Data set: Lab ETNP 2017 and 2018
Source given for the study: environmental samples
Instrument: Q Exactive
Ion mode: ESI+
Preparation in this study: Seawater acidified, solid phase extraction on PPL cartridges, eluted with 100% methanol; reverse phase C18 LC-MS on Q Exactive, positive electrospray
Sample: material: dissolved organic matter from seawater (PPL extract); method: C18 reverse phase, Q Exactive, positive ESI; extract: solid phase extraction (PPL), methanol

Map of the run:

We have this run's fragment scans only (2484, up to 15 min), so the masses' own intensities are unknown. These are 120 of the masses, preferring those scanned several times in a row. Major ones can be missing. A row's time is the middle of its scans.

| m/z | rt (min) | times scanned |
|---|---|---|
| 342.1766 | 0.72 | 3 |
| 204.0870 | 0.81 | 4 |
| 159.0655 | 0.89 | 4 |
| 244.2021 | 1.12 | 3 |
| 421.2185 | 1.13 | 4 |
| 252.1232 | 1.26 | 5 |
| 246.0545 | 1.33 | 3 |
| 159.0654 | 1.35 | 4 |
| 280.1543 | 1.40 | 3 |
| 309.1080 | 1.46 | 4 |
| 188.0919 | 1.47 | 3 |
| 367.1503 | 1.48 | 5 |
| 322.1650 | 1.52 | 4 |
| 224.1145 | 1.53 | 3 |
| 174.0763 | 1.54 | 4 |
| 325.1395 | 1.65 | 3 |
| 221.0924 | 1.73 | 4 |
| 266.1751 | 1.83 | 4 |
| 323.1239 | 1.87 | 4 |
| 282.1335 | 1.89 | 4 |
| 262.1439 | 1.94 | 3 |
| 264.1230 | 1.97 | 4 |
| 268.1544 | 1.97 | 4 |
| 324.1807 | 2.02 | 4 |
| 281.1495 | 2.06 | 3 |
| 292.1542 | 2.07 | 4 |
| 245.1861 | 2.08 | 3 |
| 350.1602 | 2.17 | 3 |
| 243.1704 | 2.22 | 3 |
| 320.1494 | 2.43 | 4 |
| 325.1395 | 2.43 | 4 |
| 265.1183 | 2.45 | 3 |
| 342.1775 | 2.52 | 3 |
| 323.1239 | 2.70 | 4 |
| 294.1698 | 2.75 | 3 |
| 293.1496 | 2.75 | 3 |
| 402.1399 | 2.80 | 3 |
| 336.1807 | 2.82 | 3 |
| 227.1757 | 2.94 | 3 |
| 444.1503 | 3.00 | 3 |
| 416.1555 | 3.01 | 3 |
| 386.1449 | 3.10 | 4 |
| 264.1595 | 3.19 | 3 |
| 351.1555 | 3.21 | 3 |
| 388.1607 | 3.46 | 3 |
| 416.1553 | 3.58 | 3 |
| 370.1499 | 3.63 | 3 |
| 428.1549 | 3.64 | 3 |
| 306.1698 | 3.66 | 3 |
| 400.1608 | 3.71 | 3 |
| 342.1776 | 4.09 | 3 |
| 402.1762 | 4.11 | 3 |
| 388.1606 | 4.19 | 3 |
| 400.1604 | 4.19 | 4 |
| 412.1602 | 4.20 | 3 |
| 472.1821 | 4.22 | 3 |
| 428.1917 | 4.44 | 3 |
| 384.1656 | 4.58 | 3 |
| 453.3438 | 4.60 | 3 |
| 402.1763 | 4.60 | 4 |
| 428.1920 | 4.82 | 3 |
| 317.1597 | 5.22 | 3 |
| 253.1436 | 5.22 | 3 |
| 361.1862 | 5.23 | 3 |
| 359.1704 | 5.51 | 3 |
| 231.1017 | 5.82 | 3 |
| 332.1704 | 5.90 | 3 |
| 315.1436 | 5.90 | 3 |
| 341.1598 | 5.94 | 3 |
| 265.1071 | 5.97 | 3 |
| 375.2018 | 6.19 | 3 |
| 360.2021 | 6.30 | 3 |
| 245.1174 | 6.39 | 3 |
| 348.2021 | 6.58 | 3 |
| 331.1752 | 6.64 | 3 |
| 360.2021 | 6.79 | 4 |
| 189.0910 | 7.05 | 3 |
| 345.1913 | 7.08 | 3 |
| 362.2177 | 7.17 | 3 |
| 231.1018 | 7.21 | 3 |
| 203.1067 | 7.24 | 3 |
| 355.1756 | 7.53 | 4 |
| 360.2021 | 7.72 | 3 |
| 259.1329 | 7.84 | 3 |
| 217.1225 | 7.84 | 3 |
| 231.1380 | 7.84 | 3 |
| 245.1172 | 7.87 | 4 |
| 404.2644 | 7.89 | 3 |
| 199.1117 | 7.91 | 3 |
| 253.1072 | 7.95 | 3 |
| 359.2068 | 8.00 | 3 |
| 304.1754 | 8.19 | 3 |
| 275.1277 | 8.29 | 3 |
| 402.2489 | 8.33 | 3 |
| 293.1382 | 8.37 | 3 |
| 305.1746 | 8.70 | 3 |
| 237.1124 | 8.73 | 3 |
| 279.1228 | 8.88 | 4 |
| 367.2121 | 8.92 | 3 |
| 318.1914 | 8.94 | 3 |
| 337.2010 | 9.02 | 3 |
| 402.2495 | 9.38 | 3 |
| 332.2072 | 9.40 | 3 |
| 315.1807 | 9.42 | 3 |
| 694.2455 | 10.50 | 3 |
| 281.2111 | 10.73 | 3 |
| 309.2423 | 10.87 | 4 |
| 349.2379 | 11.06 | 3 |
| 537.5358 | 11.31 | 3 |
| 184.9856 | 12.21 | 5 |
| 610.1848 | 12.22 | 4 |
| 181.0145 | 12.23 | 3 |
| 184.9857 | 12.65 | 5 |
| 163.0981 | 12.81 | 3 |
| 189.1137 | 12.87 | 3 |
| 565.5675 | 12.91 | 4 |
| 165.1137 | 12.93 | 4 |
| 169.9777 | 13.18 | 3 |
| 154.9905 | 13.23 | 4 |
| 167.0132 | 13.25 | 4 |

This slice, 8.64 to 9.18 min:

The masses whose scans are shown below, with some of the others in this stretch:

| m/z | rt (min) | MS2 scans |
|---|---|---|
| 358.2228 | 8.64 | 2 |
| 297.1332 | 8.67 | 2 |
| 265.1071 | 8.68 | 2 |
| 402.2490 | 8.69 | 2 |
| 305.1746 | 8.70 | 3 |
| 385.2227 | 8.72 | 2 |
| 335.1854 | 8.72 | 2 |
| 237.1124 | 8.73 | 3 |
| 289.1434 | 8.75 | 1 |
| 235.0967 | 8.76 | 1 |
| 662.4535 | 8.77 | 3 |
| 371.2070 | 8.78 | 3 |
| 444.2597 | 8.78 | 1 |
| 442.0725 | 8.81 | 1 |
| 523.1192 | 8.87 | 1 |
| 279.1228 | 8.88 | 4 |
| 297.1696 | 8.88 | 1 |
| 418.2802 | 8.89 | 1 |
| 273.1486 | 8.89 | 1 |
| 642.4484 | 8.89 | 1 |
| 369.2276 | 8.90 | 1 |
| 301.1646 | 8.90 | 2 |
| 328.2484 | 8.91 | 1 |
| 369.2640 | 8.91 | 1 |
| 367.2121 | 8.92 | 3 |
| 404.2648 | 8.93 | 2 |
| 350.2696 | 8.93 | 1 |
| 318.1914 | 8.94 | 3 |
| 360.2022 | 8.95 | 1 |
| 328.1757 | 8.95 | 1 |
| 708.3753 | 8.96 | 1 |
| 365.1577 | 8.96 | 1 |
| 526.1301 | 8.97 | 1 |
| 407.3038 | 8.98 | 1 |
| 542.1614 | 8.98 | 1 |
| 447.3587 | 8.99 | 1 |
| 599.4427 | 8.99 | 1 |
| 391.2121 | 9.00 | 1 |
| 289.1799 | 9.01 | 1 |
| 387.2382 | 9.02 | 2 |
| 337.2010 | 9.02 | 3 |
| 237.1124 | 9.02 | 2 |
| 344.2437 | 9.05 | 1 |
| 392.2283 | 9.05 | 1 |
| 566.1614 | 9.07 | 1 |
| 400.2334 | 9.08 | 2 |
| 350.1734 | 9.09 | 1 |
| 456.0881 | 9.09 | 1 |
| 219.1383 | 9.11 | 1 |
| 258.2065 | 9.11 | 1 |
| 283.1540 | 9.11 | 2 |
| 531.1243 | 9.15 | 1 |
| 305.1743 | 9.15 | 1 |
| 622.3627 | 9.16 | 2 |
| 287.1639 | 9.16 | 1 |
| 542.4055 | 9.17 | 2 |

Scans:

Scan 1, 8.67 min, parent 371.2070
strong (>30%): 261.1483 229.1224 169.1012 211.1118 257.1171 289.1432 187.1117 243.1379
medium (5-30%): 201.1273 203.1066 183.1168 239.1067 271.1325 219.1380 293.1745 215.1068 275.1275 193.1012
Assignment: Likely formula C19H30O7 ([M+H]+, ion C19H31O7+).
Peak formulas, by exact mass:
- m/z 169.1012 C13H13+
- m/z 183.1168 C14H15+
- m/z 187.1117 C13H15O+
- m/z 193.1012 C15H13+
- m/z 201.1273 C14H17O+
- m/z 203.1066 C13H15O2+
- m/z 219.1380 C14H19O2+
- m/z 239.1067 C16H15O2+
- m/z 243.1379 C16H19O2+
- m/z 257.1171 C16H17O3+
- m/z 261.1483 C16H21O3+
- m/z 271.1325 C17H19O3+
- m/z 275.1275 C16H19O4+
- m/z 289.1432 C17H21O4+
- m/z 293.1745 C17H25O4+ (C2H6O3 lost)

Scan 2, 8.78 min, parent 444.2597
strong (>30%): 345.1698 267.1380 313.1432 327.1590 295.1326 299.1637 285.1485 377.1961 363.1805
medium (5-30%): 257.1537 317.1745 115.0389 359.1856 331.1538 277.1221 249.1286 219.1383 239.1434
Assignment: Likely formula C22H34O8 ([M+NH4]+, ion C22H38NO8+).
Peak formulas, by exact mass:
- m/z 115.0389 C5H7O3+
- m/z 219.1383 C14H19O2+
- m/z 239.1434 C17H19O+
- m/z 299.1637 C19H23O3+
- m/z 313.1432 C19H21O4+
- m/z 317.1745 C19H25O4+
- m/z 327.1590 C20H23O4+
- m/z 331.1538 C19H23O5+
- m/z 345.1698 C20H25O5+
- m/z 359.1856 C21H27O5+
- m/z 363.1805 C20H27O6+
- m/z 377.1961 C21H29O6+

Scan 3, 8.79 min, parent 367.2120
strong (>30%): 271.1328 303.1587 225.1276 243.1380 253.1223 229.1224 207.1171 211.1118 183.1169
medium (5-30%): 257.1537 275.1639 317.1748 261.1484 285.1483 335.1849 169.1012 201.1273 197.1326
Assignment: Likely formula C20H30O6 ([M+H]+, ion C20H31O6+).
Peak formulas, by exact mass:
- m/z 169.1012 C13H13+
- m/z 183.1169 C14H15+
- m/z 197.1326 C15H17+
- m/z 201.1273 C14H17O+
- m/z 253.1223 C17H17O2+
- m/z 257.1537 C17H21O2+
- m/z 261.1484 C16H21O3+
- m/z 271.1328 C17H19O3+
- m/z 275.1639 C17H23O3+ (C3H8O3 lost)
- m/z 285.1483 C18H21O3+
- m/z 303.1587 C18H23O4+
- m/z 317.1748 C19H25O4+
- m/z 335.1849 C19H27O5+ (CH4O lost)

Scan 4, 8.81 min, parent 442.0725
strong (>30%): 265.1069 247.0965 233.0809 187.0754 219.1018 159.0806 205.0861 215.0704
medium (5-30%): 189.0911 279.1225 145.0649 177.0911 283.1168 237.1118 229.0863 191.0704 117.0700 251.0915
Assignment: Small ions: 117.0700 C9H9+. Ranked ion formulas (unconfirmed): C19H21ClNO7S+, score 0.37.

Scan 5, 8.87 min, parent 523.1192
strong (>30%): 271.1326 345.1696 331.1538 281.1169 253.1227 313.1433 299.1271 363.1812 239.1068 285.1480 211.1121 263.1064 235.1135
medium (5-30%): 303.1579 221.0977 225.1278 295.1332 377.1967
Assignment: Unassigned.

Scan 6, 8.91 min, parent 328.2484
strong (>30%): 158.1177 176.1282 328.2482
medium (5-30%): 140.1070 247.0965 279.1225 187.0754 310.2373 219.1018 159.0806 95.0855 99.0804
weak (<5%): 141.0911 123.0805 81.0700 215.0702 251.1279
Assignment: C18H33NO4, [M+H]+: CC(C)CC1NC(=O)CCCCCCCC(C)OC(=O)CC1O or an isomer (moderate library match).
Peak formulas, by exact mass:
- m/z 123.0805 C8H11O+
- m/z 140.1070 C8H14NO+
- m/z 158.1177 C8H16NO2+
- m/z 176.1282 C8H18NO3+
- m/z 310.2373 C18H32NO3+ (H2O lost)
- m/z 328.2482 C18H34NO4+ precursor

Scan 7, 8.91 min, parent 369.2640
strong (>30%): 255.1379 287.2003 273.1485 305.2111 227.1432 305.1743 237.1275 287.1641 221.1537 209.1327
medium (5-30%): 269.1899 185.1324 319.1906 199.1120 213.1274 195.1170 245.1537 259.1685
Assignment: Unknown.

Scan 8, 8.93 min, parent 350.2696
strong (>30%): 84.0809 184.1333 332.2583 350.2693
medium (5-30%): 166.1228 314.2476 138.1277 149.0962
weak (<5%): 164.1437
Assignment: Composition C21H36NO3+; not identified further.
Peak formulas, by exact mass:
- m/z 84.0809 C5H10N+
- m/z 138.1277 C9H16N+
- m/z 149.0962 C10H13O+
- m/z 166.1228 C10H16NO+
- m/z 184.1333 C10H18NO2+
- m/z 314.2476 C21H32NO+ (2 H2O lost)
- m/z 332.2583 C21H34NO2+ (H2O lost)
- m/z 350.2693 C21H36NO3+ precursor

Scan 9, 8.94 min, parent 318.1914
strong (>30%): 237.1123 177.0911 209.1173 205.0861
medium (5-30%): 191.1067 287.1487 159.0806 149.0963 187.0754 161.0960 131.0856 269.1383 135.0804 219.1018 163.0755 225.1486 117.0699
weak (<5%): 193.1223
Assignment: Likely formula C15H24O6 ([M+NH4]+, ion C15H28NO6+). Likely class: Fatty Acyls.
Peak formulas, by exact mass:
- m/z 117.0699 C9H9+
- m/z 131.0856 C10H11+
- m/z 135.0804 C9H11O+
- m/z 149.0963 C10H13O+
- m/z 159.0806 C11H11O+
- m/z 161.0960 C11H13O+
- m/z 163.0755 C10H11O2+
- m/z 187.0754 C12H11O2+
- m/z 191.1067 C12H15O2+
- m/z 193.1223 C12H17O2+
- m/z 205.0861 C12H13O3+
- m/z 209.1173 C12H17O3+
- m/z 219.1018 C13H15O3+
- m/z 225.1486 C13H21O3+ (C2H7NO3 lost)
- m/z 237.1123 C13H17O4+
- m/z 269.1383 C14H21O5+
- m/z 287.1487 C14H23O6+ (CH5N lost)

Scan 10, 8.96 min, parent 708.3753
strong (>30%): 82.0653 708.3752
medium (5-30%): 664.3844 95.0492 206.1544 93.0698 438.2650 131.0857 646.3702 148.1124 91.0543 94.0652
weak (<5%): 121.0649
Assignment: Neutral losses: CO2 to 664.3844. Ranked ion formulas (unconfirmed): C40H54NO10+, score 0.74. Top candidate: [M+H]+ of C40H53NO10. Assuming C40H54NO10+: assigned product ions: 664.3844 C39H54NO8+, 438.2650 C27H36NO4+, 206.1544 C13H20NO+, 148.1124 C10H14N+, 131.0857 C10H11+, 95.0492 C6H7O+, 94.0652 C6H8N+, 93.0698 C7H9+, 91.0543 C7H7+, 82.0653 C5H8N+.

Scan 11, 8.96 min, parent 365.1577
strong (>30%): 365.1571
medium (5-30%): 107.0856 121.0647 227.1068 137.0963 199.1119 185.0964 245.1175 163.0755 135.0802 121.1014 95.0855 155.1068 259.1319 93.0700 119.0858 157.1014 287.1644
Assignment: Likely formula C17H26O7 ([M+Na]+, ion C17H26NaO7+). This ion alone may not settle the call.
Peak formulas, by exact mass:
- m/z 93.0700 C7H9+
- m/z 95.0855 C7H11+
- m/z 107.0856 C8H11+
- m/z 119.0858 C9H11+
- m/z 121.0647 C8H9O+
- m/z 121.1014 C9H13+
- m/z 135.0802 C9H11O+
- m/z 137.0963 C9H13O+
- m/z 155.1068 C9H15O2+
- m/z 157.1014 C12H13+
- m/z 163.0755 C10H11O2+
- m/z 185.0964 C13H13O+
- m/z 199.1119 C14H15O+
- m/z 227.1068 C15H15O2+
- m/z 245.1175 C15H17O3+
- m/z 365.1571 C17H26NaO7+ precursor

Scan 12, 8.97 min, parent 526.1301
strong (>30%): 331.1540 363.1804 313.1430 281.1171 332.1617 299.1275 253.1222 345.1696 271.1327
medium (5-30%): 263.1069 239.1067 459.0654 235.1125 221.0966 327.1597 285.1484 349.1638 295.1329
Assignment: Not annotated.

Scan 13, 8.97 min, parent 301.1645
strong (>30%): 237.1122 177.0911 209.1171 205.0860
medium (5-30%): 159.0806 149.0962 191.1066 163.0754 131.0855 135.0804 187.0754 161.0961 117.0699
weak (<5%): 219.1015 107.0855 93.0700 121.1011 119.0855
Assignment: Comes out with scan 9, and the two masses fit one molecule, C15H24O6, as [M+NH4]+ there and [M+H]+ here. The ion is then C15H25O6+.
Peak formulas, by exact mass:
- m/z 107.0855 C8H11+
- m/z 117.0699 C9H9+
- m/z 131.0855 C10H11+
- m/z 135.0804 C9H11O+
- m/z 149.0962 C10H13O+
- m/z 159.0806 C11H11O+
- m/z 161.0961 C11H13O+
- m/z 163.0754 C10H11O2+
- m/z 187.0754 C12H11O2+
- m/z 191.1066 C12H15O2+
- m/z 205.0860 C12H13O3+
- m/z 209.1171 C12H17O3+ (C3H8O3 lost)
- m/z 219.1015 C13H15O3+
- m/z 237.1122 C13H17O4+

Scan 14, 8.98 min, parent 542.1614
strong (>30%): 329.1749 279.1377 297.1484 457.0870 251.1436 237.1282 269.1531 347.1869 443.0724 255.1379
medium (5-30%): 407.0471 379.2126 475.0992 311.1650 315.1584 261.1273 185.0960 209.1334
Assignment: Not annotated.

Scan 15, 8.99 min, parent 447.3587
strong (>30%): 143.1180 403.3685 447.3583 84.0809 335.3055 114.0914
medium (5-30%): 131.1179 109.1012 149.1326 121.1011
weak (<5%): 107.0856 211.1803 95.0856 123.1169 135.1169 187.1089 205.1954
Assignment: Likely formula C27H46N2O3 ([M+H]+, ion C27H47N2O3+).
Peak formulas, by exact mass:
- m/z 84.0809 C5H10N+
- m/z 95.0856 C7H11+
- m/z 107.0856 C8H11+
- m/z 109.1012 C8H13+
- m/z 114.0914 C6H12NO+
- m/z 121.1011 C9H13+
- m/z 123.1169 C9H15+
- m/z 131.1179 C6H15N2O+
- m/z 135.1169 C10H15+
- m/z 143.1180 C7H15N2O+
- m/z 149.1326 C11H17+
- m/z 211.1803 C12H23N2O+
- m/z 335.3055 C21H39N2O+
- m/z 403.3685 C26H47N2O+ (CO2 lost)
- m/z 447.3583 C27H47N2O3+ precursor

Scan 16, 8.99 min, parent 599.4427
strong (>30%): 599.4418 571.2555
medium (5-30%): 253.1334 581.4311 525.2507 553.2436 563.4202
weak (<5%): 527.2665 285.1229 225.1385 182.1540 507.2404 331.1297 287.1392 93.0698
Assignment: Tentative composition C36H59N2O5+.

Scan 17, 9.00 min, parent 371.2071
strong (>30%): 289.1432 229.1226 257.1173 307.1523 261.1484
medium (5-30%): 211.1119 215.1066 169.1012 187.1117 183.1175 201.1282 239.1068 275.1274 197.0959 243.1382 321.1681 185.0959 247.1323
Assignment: Likely formula C19H30O7 ([M+H]+, ion C19H31O7+).
Peak formulas, by exact mass:
- m/z 169.1012 C13H13+
- m/z 183.1175 C14H15+
- m/z 185.0959 C13H13O+
- m/z 187.1117 C13H15O+
- m/z 197.0959 C14H13O+
- m/z 201.1282 C14H17O+
- m/z 239.1068 C16H15O2+
- m/z 243.1382 C16H19O2+
- m/z 257.1173 C16H17O3+
- m/z 261.1484 C16H21O3+
- m/z 275.1274 C16H19O4+
- m/z 289.1432 C17H21O4+

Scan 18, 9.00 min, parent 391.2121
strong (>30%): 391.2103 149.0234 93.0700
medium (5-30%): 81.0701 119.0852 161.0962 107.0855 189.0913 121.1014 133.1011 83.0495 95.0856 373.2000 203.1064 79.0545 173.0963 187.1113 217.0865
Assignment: Composition C22H31O6+; not identified further.
Peak formulas, by exact mass:
- m/z 79.0545 C6H7+
- m/z 81.0701 C6H9+
- m/z 83.0495 C5H7O+
- m/z 93.0700 C7H9+
- m/z 95.0856 C7H11+
- m/z 107.0855 C8H11+
- m/z 119.0852 C9H11+
- m/z 121.1014 C9H13+
- m/z 133.1011 C10H13+
- m/z 149.0234 C8H5O3+
- m/z 161.0962 C11H13O+
- m/z 173.0963 C12H13O+
- m/z 187.1113 C13H15O+
- m/z 189.0913 C12H13O2+
- m/z 203.1064 C13H15O2+
- m/z 217.0865 C13H13O3+
- m/z 373.2000 C22H29O5+ (H2O lost)
- m/z 391.2103 C22H31O6+ precursor

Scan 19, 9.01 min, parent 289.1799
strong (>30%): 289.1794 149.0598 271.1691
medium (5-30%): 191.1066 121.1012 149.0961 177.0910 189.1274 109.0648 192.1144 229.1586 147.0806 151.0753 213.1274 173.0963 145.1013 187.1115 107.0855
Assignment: Composition C18H25O3+; not identified further.
Peak formulas, by exact mass:
- m/z 107.0855 C8H11+
- m/z 109.0648 C7H9O+
- m/z 121.1012 C9H13+
- m/z 145.1013 C11H13+
- m/z 147.0806 C10H11O+
- m/z 149.0598 C9H9O2+
- m/z 149.0961 C10H13O+
- m/z 151.0753 C9H11O2+
- m/z 173.0963 C12H13O+
- m/z 177.0910 C11H13O2+
- m/z 187.1115 C13H15O+
- m/z 189.1274 C13H17O+
- m/z 191.1066 C12H15O2+ (C6H10O lost)
- m/z 213.1274 C15H17O+ (C3H8O2 lost)
- m/z 229.1586 C16H21O+ (C2H4O2 lost)
- m/z 271.1691 C18H23O2+ (H2O lost)
- m/z 289.1794 C18H25O3+ precursor

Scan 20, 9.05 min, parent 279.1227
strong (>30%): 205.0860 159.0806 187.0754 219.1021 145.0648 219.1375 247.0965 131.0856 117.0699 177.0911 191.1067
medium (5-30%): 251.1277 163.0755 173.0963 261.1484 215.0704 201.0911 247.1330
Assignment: Composition C15H19O5+; not identified further.
Peak formulas, by exact mass:
- m/z 117.0699 C9H9+
- m/z 131.0856 C10H11+
- m/z 145.0648 C10H9O+
- m/z 159.0806 C11H11O+
- m/z 163.0755 C10H11O2+
- m/z 173.0963 C12H13O+
- m/z 177.0911 C11H13O2+
- m/z 187.0754 C12H11O2+ (C3H8O3 lost)
- m/z 191.1067 C12H15O2+ (C3H4O3 lost)
- m/z 201.0911 C13H13O2+ (C2H6O3 lost)
- m/z 205.0860 C12H13O3+ (C3H6O2 lost)
- m/z 215.0704 C13H11O3+
- m/z 219.1021 C13H15O3+ (C2H4O2 lost)
- m/z 247.0965 C14H15O4+ (CH4O lost)
- m/z 251.1277 C14H19O4+ (CO lost)

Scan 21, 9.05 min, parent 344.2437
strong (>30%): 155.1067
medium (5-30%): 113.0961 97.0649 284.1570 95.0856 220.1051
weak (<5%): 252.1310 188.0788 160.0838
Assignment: Likely formula C18H30O5 ([M+NH4]+, ion C18H34NO5+).
Peak formulas, by exact mass:
- m/z 95.0856 C7H11+
- m/z 97.0649 C6H9O+
- m/z 113.0961 C7H13O+
- m/z 155.1067 C9H15O2+

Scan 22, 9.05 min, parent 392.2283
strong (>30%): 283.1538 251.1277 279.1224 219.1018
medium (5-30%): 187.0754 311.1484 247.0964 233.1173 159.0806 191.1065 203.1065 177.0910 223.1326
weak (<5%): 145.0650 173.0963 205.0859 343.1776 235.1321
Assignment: Likely formula C18H30O8 ([M+NH4]+, ion C18H34NO8+).
Peak formulas, by exact mass:
- m/z 145.0650 C10H9O+
- m/z 159.0806 C11H11O+
- m/z 173.0963 C12H13O+
- m/z 177.0910 C11H13O2+
- m/z 187.0754 C12H11O2+
- m/z 191.1065 C12H15O2+
- m/z 203.1065 C13H15O2+
- m/z 205.0859 C12H13O3+
- m/z 279.1224 C15H19O5+
- m/z 283.1538 C15H23O5+
- m/z 311.1484 C16H23O6+

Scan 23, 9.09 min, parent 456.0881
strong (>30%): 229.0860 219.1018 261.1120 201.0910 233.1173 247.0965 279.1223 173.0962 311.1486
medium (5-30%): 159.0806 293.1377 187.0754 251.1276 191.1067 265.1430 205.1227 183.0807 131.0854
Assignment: Small ions: 131.0854 C10H11+. Ranked ion formulas (unconfirmed): C20H23ClNO7S+, score 0.11.

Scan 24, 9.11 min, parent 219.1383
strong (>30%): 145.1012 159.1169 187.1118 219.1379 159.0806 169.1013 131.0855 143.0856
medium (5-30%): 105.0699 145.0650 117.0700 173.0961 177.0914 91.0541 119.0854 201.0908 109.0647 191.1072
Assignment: Composition C14H19O2+; not identified further.
Peak formulas, by exact mass:
- m/z 91.0541 C7H7+
- m/z 105.0699 C8H9+
- m/z 109.0647 C7H9O+
- m/z 117.0700 C9H9+
- m/z 119.0854 C9H11+
- m/z 131.0855 C10H11+ (C4H8O2 lost)
- m/z 143.0856 C11H11+ (C3H8O2 lost)
- m/z 145.0650 C10H9O+ (C4H10O lost)
- m/z 145.1012 C11H13+ (C3H6O2 lost)
- m/z 159.0806 C11H11O+ (C3H8O lost)
- m/z 159.1169 C12H15+ (C2H4O2 lost)
- m/z 169.1013 C13H13+
- m/z 173.0961 C12H13O+ (C2H6O lost)
- m/z 177.0914 C11H13O2+ (C3H6 lost)
- m/z 187.1118 C13H15O+ (CH4O lost)
- m/z 191.1072 C12H15O2+ (C2H4 lost)
- m/z 219.1379 C14H19O2+ precursor

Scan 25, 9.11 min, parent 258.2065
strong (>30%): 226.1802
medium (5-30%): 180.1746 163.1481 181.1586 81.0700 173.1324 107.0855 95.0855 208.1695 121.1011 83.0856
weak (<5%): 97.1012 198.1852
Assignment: Composition C14H28NO3+; not identified further.
Peak formulas, by exact mass:
- m/z 81.0700 C6H9+
- m/z 83.0856 C6H11+
- m/z 95.0855 C7H11+
- m/z 97.1012 C7H13+
- m/z 107.0855 C8H11+
- m/z 121.1011 C9H13+
- m/z 163.1481 C12H19+
- m/z 173.1324 C13H17+
- m/z 180.1746 C12H22N+ (C2H6O3 lost)
- m/z 181.1586 C12H21O+ (C2H7NO2 lost)
- m/z 208.1695 C13H22NO+
- m/z 226.1802 C13H24NO2+ (CH4O lost)

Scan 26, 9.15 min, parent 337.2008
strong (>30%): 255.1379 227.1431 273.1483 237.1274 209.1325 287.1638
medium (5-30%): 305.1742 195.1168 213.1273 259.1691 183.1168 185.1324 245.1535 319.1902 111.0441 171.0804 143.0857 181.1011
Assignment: Composition C19H29O5+; not identified further.
Peak formulas, by exact mass:
- m/z 111.0441 C6H7O2+
- m/z 143.0857 C11H11+
- m/z 171.0804 C12H11O+
- m/z 181.1011 C14H13+
- m/z 183.1168 C14H15+
- m/z 185.1324 C14H17+
- m/z 209.1325 C16H17+
- m/z 227.1431 C16H19O+
- m/z 237.1274 C17H17O+
- m/z 245.1535 C16H21O2+ (C3H8O3 lost)
- m/z 255.1379 C17H19O2+
- m/z 259.1691 C17H23O2+ (C2H6O3 lost)
- m/z 273.1483 C17H21O3+
- m/z 287.1638 C18H23O3+
- m/z 305.1742 C18H25O4+ (CH4O lost)
- m/z 319.1902 C19H27O4+ (H2O lost)

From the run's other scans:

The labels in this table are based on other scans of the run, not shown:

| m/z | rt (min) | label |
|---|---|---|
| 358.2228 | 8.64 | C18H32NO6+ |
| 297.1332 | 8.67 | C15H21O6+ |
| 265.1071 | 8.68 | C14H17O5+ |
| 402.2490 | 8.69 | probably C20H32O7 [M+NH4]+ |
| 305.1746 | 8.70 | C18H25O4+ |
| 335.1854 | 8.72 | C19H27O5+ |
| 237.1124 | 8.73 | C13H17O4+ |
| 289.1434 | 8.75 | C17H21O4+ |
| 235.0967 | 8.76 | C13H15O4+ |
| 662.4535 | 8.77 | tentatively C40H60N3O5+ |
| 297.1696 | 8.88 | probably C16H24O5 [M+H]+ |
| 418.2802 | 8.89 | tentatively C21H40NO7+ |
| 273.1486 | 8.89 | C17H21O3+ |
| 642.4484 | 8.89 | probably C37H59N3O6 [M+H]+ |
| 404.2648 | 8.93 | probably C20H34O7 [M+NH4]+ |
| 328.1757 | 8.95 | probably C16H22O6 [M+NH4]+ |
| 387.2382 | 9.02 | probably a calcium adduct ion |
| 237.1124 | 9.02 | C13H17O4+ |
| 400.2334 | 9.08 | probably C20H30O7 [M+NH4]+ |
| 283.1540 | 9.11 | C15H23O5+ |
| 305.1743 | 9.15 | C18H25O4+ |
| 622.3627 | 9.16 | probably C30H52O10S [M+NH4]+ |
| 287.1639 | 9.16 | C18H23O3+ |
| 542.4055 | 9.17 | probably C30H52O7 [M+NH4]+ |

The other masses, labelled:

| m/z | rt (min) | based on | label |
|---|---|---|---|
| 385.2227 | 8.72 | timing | probably [M+H]+ of the molecule that gives 402.2490 (C20H32O7) |
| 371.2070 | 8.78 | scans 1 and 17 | probably C19H30O7 [M+H]+ |
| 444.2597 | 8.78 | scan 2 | probably C22H34O8 [M+NH4]+ |
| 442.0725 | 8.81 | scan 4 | unlabelled |
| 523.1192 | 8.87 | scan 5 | unlabelled |
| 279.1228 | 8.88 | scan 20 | C15H19O5+ |
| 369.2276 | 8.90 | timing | probably [M+H-H2O]+ of the molecule that gives 404.2648 (C20H34O7) |
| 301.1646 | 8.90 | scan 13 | probably C15H24O6 [M+H]+ |
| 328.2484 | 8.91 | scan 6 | tentatively CC(C)CC1NC(=O)CCCCCCCC(C)OC(=O)CC1O or an isomer, C18H33NO4 [M+H]+ |
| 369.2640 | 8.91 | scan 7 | unlabelled |
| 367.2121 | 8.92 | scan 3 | probably C20H30O6 [M+H]+ |
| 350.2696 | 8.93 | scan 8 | C21H36NO3+ |
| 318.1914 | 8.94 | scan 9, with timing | probably [M+NH4]+ of the molecule that gives 301.1646 (C15H24O6) |
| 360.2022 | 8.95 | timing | probably [M+NH4]+ of the molecule that gives 365.1577 (C17H26O7) |
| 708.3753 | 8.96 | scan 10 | unlabelled |
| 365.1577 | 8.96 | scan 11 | probably C17H26O7 [M+Na]+ |
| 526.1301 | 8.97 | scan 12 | unlabelled |
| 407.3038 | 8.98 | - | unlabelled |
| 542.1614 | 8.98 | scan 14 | unlabelled |
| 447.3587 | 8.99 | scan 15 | probably C27H46N2O3 [M+H]+ |
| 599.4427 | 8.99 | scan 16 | tentatively C36H59N2O5+ |
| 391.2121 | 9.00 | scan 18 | C22H31O6+ |
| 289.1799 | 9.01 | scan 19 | C18H25O3+ |
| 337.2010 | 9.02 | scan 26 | C19H29O5+ |
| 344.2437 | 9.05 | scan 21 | probably C18H30O5 [M+NH4]+ |
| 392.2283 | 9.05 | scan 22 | probably C18H30O8 [M+NH4]+ |
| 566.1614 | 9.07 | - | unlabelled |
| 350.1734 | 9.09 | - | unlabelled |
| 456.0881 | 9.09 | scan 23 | unlabelled |
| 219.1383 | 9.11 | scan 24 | C14H19O2+ |
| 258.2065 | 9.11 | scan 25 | C14H28NO3+ |
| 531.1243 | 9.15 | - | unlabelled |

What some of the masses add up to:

- At 8.69 min, 2 masses probably come from one molecule, C20H32O7: 402.2490 [M+NH4]+ and 385.2227 [M+H]+.
- At 8.90 min, 2 masses probably come from one molecule, C15H24O6: 301.1646 [M+H]+ and 318.1914 [M+NH4]+.
- At 8.93 min, 2 masses probably come from one molecule, C20H34O7: 404.2648 [M+NH4]+ and 369.2276 [M+H-H2O]+.
- At 8.96 min, 2 masses probably come from one molecule, C17H26O7: 365.1577 [M+Na]+ and 360.2022 [M+NH4]+.